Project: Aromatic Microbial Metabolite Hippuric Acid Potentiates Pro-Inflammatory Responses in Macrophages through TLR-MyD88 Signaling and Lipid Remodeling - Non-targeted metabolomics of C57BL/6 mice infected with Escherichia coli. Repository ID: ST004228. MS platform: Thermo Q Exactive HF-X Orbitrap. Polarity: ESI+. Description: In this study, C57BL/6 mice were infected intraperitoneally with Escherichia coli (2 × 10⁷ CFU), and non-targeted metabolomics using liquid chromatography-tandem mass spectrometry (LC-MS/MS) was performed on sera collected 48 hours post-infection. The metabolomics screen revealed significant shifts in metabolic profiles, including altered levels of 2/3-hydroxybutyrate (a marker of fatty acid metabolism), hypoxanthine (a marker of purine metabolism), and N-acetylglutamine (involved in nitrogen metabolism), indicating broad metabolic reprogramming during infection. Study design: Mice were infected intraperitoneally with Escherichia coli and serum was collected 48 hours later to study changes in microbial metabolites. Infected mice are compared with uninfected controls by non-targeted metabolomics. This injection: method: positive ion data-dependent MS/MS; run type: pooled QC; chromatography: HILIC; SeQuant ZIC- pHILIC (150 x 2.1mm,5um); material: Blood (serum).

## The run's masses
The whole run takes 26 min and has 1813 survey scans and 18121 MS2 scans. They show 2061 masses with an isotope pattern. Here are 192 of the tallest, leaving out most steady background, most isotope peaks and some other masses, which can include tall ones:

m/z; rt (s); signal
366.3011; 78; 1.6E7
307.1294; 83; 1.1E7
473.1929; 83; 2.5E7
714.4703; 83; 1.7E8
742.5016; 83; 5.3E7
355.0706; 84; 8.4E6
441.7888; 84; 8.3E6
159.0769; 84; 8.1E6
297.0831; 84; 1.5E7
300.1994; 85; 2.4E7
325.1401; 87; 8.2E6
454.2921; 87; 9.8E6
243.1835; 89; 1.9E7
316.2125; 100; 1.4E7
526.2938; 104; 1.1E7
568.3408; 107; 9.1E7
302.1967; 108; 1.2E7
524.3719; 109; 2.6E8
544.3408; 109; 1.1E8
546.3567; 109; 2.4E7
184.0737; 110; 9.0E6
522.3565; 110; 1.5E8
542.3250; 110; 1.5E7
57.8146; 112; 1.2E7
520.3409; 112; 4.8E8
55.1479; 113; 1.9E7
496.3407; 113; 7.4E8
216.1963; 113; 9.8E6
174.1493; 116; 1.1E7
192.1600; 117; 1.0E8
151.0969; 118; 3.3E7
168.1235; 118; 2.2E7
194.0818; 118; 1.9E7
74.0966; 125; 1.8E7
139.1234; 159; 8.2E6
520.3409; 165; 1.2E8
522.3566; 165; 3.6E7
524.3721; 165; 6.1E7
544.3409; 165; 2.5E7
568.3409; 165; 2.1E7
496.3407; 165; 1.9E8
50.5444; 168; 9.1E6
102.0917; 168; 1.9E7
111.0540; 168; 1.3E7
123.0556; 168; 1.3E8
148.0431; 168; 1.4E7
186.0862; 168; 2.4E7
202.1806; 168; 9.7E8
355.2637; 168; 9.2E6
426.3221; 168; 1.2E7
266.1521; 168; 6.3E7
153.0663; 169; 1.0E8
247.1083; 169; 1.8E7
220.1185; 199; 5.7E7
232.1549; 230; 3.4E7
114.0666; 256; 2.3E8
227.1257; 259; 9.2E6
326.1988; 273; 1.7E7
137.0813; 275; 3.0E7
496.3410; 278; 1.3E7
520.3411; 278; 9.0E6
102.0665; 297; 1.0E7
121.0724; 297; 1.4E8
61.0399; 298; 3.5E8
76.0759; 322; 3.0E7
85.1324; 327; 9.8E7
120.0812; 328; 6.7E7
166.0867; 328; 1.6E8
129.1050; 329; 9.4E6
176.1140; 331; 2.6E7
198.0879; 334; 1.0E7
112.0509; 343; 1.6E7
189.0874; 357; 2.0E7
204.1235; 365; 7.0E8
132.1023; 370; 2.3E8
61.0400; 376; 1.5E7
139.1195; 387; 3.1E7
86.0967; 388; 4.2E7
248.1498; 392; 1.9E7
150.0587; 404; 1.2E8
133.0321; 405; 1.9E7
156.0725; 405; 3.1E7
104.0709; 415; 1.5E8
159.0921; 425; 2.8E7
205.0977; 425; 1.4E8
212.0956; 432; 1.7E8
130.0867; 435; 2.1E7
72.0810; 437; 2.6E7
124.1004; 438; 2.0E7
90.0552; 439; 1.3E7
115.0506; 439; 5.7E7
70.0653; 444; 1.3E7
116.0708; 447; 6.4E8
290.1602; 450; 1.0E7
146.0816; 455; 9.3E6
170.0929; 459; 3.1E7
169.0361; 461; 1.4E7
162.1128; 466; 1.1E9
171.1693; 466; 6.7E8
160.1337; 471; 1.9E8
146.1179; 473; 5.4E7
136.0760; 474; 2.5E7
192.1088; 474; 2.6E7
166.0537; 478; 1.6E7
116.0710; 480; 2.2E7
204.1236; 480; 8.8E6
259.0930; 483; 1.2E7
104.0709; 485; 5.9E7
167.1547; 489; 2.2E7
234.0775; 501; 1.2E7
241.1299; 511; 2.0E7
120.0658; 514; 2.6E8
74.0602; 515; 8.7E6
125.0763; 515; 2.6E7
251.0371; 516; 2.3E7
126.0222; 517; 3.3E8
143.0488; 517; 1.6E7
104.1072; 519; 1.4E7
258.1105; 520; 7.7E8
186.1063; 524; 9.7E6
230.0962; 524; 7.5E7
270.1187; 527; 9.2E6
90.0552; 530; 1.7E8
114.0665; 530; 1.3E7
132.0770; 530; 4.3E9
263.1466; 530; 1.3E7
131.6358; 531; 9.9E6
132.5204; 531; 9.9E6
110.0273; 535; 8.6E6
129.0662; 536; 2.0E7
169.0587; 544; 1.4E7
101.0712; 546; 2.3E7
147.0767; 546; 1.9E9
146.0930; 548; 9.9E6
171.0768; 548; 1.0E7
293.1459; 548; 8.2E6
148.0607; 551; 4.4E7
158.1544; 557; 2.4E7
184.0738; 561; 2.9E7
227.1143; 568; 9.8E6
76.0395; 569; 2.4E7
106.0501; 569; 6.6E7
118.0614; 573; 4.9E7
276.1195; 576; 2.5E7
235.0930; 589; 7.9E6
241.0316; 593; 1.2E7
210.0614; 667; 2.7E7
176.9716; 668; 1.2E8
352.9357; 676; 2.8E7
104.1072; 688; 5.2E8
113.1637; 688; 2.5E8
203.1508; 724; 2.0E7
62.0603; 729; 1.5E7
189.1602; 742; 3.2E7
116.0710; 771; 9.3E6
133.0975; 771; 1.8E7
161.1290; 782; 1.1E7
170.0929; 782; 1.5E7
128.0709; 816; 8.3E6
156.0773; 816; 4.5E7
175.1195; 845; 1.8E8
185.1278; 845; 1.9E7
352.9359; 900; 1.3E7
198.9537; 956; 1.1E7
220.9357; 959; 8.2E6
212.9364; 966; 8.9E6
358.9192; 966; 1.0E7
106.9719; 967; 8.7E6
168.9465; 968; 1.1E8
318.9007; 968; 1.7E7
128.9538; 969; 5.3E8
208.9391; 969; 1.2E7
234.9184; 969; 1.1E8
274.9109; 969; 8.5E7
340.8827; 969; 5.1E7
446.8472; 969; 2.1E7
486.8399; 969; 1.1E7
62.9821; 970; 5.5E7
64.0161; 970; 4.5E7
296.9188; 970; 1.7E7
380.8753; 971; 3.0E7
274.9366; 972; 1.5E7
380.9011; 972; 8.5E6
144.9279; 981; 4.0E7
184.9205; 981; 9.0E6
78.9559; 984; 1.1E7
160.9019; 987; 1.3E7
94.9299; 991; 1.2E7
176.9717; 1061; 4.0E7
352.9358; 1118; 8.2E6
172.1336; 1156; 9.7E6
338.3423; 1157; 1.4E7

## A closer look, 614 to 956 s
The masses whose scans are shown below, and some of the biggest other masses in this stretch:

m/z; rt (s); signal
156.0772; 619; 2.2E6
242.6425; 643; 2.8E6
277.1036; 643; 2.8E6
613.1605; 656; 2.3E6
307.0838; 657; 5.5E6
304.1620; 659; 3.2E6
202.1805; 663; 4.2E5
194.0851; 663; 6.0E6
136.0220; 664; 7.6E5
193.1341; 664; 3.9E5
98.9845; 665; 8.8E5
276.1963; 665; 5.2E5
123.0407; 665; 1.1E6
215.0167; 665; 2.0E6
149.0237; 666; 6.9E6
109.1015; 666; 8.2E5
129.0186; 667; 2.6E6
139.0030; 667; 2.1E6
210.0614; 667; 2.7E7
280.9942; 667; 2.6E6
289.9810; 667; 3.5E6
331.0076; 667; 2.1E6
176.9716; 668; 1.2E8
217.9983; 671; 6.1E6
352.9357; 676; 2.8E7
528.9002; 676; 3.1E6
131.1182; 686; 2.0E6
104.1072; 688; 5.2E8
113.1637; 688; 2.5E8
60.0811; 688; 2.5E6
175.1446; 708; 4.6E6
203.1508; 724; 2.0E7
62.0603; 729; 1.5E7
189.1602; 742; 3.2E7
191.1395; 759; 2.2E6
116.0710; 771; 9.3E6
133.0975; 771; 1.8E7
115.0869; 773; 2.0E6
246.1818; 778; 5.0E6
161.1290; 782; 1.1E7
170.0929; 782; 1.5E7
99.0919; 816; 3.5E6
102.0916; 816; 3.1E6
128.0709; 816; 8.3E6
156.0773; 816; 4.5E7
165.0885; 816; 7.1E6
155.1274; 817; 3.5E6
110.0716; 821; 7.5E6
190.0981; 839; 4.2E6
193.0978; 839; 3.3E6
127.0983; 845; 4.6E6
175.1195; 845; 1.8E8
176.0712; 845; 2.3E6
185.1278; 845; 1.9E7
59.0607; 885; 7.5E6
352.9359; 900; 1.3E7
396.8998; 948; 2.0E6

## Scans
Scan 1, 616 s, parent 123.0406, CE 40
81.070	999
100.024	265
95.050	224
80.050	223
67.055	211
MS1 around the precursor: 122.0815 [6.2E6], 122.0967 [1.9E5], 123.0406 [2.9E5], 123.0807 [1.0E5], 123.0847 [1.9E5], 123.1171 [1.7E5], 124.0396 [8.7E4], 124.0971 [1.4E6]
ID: Low-mass fragments fit 67.055 C5H7+. No formula scored well. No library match. The spectrum may be mixed.

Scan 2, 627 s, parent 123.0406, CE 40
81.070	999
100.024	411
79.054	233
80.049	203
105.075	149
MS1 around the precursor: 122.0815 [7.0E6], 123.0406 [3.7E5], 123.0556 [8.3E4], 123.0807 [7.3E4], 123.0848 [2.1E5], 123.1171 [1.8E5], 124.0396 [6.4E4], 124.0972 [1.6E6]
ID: No formula scored well. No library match. The spectrum may be mixed.

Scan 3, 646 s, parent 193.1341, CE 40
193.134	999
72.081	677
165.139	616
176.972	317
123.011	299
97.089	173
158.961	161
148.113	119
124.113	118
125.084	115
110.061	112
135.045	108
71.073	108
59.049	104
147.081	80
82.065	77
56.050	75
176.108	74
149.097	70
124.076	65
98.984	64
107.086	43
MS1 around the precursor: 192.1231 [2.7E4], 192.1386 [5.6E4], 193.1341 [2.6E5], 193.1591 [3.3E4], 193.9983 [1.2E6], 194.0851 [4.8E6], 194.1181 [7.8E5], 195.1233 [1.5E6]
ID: Ion formula C11H17N2O+; adduct and structure open. (p = 0.94).
Peak formulas, by exact mass: m/z 193.134 C11H17N2O+ precursor; m/z 176.108 C11H14NO+ loss of NH3; m/z 165.139 C10H17N2+ loss of CO; m/z 149.097 C10H13O+ loss of CH4N2; m/z 148.113 C10H14N+ loss of CH3NO; m/z 147.081 C10H11O+ loss of CH6N2; m/z 124.113 C8H14N+ loss of C3H3NO; m/z 124.076 C7H10NO+ loss of C4H7N; m/z 110.061 C6H8NO+ loss of C5H9N; m/z 107.086 C8H11+ loss of C3H6N2O; m/z 82.065 C5H8N+ loss of C6H9NO; m/z 72.081 C4H10N+ loss of C7H7NO; m/z 59.049 C3H7O+ loss of C8H10N2; m/z 56.050 C3H6N+ loss of C8H11NO

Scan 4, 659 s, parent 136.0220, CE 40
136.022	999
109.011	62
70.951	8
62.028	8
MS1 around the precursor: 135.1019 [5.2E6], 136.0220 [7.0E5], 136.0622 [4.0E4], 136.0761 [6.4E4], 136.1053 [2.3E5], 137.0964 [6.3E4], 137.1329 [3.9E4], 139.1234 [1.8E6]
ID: Ion formula C7H6NS+; adduct and structure open. (p = 0.92).
Peak formulas, by exact mass: m/z 136.022 C7H6NS+ precursor; m/z 109.011 C6H5S+ loss of HCN

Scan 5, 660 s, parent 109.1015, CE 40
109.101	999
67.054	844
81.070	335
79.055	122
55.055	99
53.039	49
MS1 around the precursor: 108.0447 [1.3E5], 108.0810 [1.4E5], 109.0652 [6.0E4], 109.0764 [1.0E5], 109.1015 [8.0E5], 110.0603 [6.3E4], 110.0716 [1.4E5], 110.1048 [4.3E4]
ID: Ion formula C8H13+; adduct and structure open. (p = 1.00).
Peak formulas, by exact mass: m/z 109.101 C8H13+ precursor; m/z 81.070 C6H9+ loss of C2H4; m/z 79.055 C6H7+ loss of C2H6; m/z 67.054 C5H7+ loss of C3H6; m/z 55.055 C4H7+ loss of C4H6; m/z 53.039 C4H5+ loss of C4H8

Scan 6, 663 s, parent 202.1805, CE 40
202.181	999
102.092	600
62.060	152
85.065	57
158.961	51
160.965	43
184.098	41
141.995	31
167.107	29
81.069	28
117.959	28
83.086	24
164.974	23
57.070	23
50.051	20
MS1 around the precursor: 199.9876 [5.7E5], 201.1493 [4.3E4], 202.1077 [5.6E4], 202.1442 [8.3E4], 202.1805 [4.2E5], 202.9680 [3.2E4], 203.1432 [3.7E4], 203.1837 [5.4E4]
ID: Tentatively 4-Hydroxy-1-(2-hydroxyethyl)-2,2,6,6-tetramethylpiperidine, CC1(C)CC(O)CC(C)(C)N1CCO or a related isomer (C11H23NO2, [M+H]+). (p = 0.51). Class: Piperidines.
Peak formulas, by exact mass: m/z 202.181 C11H24NO2+ precursor; m/z 102.092 C5H12NO+ loss of C6H12O; m/z 85.065 C5H9O+ loss of C6H15NO; m/z 81.069 C6H9+; m/z 62.060 C2H8NO+ loss of C9H16O
Structure candidates for C11H23NO2 [M+H]+, most likely first: 4-Hydroxy-1-(2-hydroxyethyl)-2,2,6,6-tetramethylpiperidine, CC1(C)CC(O)CC(C)(C)N1CCO (38%); 1-(2-hydroxyethyl)-2,2,5,6-tetramethylpiperidin-4-ol, CC1C(O)CC(C)(C)N(CCO)C1C (4%); 1-(2-hydroxyethyl)-2,2,5,5-tetramethylpiperidin-4-ol, CC1(C)CN(CCO)C(C)(C)CC1O (4%); something else (54%)

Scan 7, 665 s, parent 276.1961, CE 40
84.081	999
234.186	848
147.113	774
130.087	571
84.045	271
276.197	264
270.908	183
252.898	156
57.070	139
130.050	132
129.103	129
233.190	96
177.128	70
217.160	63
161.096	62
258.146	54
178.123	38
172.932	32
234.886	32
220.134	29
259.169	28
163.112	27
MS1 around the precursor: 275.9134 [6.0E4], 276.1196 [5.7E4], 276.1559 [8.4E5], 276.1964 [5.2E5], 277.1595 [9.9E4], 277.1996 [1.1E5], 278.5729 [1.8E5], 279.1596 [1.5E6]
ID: Ion formula C17H26NO2+; adduct and structure open. A better scan would help confirm this. (p = 0.91) The spectrum may be mixed.
Peak formulas, by exact mass: m/z 276.197 C17H26NO2+ precursor; m/z 234.186 C15H24NO+ loss of C2H2O; m/z 233.190 C16H25O+ loss of HNCO; m/z 217.160 C15H21O+ loss of C2H5NO; m/z 177.128 C12H17O+ loss of C5H9NO; m/z 161.096 C11H13O+ loss of C6H13NO; m/z 130.087 C6H12NO2+ loss of C11H14; m/z 84.081 C5H10N+ loss of C12H16O2; m/z 84.045 C4H6NO+ loss of C13H20O; m/z 57.070 C4H9+

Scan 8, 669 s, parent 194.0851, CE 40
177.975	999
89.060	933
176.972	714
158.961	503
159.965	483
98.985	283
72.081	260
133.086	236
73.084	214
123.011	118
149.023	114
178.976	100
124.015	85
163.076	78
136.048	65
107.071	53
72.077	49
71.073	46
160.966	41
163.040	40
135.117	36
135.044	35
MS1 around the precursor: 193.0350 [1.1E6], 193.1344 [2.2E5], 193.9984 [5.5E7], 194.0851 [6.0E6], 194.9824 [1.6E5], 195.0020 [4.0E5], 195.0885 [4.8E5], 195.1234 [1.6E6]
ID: Tentative composition C7H16NO3S+. A better scan would help confirm this. Much of the strong signal is not assigned to this ion. The spectrum may be mixed.

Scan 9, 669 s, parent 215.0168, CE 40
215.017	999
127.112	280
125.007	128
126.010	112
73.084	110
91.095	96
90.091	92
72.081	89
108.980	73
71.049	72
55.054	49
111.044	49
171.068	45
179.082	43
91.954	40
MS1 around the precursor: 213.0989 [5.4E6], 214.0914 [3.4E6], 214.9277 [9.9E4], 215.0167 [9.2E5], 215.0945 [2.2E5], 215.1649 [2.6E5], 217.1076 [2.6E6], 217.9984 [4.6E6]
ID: Ion formula C6H8NaO7+; adduct and structure open. This ion alone may not settle the call.

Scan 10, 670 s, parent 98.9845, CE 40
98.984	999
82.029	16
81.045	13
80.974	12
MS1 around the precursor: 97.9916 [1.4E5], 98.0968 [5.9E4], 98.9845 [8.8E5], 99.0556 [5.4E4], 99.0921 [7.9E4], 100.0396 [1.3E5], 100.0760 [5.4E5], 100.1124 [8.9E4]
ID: Ion formula H4O4P+; adduct and structure open. Possibly formed in the source.

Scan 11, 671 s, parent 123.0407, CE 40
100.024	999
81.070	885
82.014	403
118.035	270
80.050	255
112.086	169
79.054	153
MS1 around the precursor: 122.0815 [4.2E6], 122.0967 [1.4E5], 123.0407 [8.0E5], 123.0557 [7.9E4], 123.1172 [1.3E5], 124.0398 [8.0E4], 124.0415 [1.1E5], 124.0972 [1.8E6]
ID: Probably not a sample metabolite as such: magnesium adduct ion, MgC4H7N2O+. (p = 0.75)

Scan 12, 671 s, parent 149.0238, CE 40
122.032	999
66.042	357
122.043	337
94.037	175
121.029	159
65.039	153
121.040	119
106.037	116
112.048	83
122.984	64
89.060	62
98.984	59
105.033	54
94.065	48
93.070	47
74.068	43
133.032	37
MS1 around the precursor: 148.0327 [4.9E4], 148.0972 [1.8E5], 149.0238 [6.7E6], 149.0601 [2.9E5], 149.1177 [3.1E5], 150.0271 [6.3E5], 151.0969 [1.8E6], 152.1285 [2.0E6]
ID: Tentative composition C8H5O3+. Much of the strong signal is not assigned to this ion.

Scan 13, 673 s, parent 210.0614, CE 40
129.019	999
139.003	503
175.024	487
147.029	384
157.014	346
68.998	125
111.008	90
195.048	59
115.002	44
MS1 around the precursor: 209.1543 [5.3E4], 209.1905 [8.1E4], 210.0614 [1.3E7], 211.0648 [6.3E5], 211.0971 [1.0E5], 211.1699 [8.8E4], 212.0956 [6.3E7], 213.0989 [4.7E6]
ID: [M+NH4]+ of Citric acid (C6H8O7); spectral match. O=C(O)CC(O)(CC(=O)O)C(=O)O. Belongs to Organic acids and derivatives / Carboxylic acids and derivatives.
Peak formulas, by exact mass: m/z 175.024 C6H7O6+ loss of H2O + NH3; m/z 157.014 C6H5O5+ loss of 2 H2O + NH3; m/z 147.029 C5H7O5+ loss of CH5NO2; m/z 129.019 C5H5O4+; m/z 115.002 C4H3O4+; m/z 111.008 C5H3O3+; m/z 68.998 C3HO2+

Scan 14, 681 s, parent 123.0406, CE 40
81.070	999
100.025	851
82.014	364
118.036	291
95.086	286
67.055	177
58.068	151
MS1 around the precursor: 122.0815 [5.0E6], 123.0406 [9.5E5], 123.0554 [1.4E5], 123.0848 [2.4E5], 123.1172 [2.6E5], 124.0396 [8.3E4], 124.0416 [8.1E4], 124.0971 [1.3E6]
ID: Probably not a sample metabolite as such: magnesium adduct ion, MgC4H7N2O+. (p = 0.92)

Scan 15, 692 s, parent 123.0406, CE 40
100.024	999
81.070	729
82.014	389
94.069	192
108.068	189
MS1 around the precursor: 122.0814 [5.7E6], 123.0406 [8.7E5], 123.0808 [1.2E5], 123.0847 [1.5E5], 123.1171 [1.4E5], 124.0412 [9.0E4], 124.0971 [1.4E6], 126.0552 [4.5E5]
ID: Probably not a sample metabolite as such: magnesium adduct ion, MgC4H7N2O+. A better scan would help confirm this. (p = 0.74)

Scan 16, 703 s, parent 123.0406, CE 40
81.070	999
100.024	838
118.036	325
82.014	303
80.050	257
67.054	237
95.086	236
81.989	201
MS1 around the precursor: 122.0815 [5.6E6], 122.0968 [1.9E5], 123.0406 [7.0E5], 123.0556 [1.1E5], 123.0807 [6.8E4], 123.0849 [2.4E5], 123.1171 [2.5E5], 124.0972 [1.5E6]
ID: Probably not a sample metabolite as such: magnesium adduct ion, MgC4H7N2O+. (p = 0.75) The spectrum may be mixed.

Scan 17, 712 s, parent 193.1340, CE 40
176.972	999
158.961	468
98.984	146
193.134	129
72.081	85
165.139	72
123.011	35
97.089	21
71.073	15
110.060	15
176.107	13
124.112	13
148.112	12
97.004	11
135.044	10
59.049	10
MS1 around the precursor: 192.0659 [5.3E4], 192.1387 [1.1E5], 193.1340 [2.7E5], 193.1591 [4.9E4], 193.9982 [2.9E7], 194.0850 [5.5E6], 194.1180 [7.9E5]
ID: Tentative composition C11H17N2O+. This spectrum alone may not be enough to confirm it. Much of the strong signal is not assigned to this ion.

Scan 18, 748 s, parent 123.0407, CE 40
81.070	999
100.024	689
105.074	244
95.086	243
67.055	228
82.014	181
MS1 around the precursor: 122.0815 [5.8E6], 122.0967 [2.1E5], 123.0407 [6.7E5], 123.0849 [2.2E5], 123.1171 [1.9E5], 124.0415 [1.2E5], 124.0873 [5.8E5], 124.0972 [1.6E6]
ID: Low-mass fragments fit 67.055 C5H7+. No formula scored well. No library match.

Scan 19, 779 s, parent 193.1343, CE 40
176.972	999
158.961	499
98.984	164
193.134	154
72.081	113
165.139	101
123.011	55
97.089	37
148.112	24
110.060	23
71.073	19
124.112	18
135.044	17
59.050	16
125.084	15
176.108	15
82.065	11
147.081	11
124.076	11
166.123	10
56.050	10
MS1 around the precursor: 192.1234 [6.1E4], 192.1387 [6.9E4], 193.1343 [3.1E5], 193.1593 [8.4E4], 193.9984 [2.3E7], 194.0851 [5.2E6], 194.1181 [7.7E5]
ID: Losses from the precursor: CO to 165.139. Low-mass fragments fit 165.139 C10H17N2+, 72.081 C4H10N+. No formula scored well. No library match.

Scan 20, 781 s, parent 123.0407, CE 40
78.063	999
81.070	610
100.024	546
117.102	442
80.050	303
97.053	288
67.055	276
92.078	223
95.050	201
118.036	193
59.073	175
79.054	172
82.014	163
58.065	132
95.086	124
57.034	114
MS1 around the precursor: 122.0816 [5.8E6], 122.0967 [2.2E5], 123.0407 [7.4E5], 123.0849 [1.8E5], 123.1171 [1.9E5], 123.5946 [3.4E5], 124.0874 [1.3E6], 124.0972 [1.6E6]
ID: Probably not a sample metabolite as such: magnesium adduct ion, MgC4H7N2O+. A better scan would help confirm this. (p = 0.74)

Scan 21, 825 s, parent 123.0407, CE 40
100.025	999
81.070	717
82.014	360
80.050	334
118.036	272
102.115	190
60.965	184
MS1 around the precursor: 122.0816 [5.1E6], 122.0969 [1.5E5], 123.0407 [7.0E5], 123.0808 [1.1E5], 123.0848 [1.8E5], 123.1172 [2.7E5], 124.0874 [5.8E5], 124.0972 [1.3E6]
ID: Probably not a sample metabolite as such: magnesium adduct ion, MgC4H7N2O+. (p = 0.75) The spectrum may be mixed.

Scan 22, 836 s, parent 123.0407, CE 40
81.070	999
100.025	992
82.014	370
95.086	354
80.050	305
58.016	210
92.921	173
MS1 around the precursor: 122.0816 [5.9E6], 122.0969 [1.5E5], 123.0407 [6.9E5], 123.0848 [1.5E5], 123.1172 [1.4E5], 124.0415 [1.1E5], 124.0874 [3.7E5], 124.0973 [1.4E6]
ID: Probably not a sample metabolite as such: magnesium adduct ion, MgC4H7N2O+. A better scan would help confirm this. (p = 0.74)

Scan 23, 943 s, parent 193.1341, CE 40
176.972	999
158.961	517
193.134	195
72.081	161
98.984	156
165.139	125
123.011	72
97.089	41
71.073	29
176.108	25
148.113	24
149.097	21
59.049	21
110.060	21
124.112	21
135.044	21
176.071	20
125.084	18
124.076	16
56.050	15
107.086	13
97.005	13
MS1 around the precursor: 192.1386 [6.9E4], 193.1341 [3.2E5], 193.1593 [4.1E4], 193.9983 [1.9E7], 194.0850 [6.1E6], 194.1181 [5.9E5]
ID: Tentative composition C11H17N2O+. This spectrum alone may not be enough to confirm it. Much of the strong signal is not assigned to this ion.

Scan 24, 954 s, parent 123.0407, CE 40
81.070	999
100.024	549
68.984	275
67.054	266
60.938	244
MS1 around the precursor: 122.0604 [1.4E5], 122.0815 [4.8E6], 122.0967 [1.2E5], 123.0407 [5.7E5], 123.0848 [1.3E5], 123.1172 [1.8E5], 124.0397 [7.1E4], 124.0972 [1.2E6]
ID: Low-mass fragments fit 67.054 C5H7+. No formula scored well. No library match.

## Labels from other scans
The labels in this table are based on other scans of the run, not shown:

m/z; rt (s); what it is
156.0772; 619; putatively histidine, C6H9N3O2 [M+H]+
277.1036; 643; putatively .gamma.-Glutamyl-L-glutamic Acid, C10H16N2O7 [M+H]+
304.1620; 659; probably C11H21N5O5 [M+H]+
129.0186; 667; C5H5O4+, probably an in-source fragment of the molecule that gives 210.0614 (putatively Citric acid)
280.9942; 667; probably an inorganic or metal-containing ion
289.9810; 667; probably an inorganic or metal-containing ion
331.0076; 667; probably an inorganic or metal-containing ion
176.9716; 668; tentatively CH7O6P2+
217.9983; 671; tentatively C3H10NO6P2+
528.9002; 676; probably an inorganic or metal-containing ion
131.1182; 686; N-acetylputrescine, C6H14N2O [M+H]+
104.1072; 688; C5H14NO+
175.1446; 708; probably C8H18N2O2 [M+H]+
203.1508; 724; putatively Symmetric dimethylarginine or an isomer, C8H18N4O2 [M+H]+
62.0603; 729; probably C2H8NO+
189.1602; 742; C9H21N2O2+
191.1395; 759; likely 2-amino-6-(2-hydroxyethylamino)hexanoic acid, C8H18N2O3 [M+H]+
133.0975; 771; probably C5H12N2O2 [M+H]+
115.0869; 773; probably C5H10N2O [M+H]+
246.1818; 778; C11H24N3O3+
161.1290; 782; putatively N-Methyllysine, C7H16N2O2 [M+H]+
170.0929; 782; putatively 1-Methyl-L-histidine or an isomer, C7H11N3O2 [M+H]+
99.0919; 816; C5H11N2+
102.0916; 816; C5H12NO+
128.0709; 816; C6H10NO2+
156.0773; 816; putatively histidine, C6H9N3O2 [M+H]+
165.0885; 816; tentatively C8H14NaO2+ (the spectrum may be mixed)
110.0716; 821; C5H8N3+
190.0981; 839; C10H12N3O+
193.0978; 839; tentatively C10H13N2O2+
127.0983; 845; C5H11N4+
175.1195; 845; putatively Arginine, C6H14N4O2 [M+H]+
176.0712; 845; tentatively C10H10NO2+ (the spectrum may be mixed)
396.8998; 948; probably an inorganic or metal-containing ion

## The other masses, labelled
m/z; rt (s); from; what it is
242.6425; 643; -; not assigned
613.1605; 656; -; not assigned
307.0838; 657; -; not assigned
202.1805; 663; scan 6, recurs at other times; tentatively 4-Hydroxy-1-(2-hydroxyethyl)-2,2,6,6-tetramethylpiperidine or an isomer, C11H23NO2 [M+H]+, usually a lab contaminant (perhaps background, or a peak's tail)
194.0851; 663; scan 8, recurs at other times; tentatively C7H16NO3S+ (the spectrum may be mixed) (perhaps background, or a peak's tail)
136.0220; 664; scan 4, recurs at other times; C7H6NS+ (perhaps background, or a peak's tail)
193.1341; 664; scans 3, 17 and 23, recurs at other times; C11H17N2O+ (perhaps background, or a peak's tail)
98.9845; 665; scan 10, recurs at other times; probably H4O4P+ (perhaps background, or a peak's tail)
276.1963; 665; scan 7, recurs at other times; probably C17H26NO2+ (the spectrum may be mixed) (perhaps background, or a peak's tail)
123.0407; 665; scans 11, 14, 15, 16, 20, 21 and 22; probably a magnesium adduct ion
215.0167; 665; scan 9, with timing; probably [M+Na]+ of the molecule that gives 210.0614 (putatively Citric acid)
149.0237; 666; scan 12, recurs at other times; tentatively C8H5O3+ (the spectrum may be mixed) (perhaps background, or a peak's tail)
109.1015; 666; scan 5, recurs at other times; C8H13+ (perhaps background, or a peak's tail)
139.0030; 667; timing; probably an in-source fragment of the molecule that gives 210.0614 (putatively Citric acid)
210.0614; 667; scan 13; putatively Citric acid, C6H8O7 [M+NH4]+
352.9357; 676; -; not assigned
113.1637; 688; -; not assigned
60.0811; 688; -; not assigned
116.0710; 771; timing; probably [M+H-NH3]+ of the molecule that gives 133.0975 (C5H12N2O2)
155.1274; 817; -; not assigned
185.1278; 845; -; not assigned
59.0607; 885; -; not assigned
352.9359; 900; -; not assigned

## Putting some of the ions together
- At 667 s, 4 masses probably come from one molecule, putatively Citric acid (C6H8O7): 210.0614 [M+NH4]+, 215.0167 [M+Na]+, 129.0186 fragment and 139.0030 fragment.
- At 771 s, 2 masses probably come from one molecule, C5H12N2O2: 133.0975 [M+H]+ and 116.0710 [M+H-NH3]+.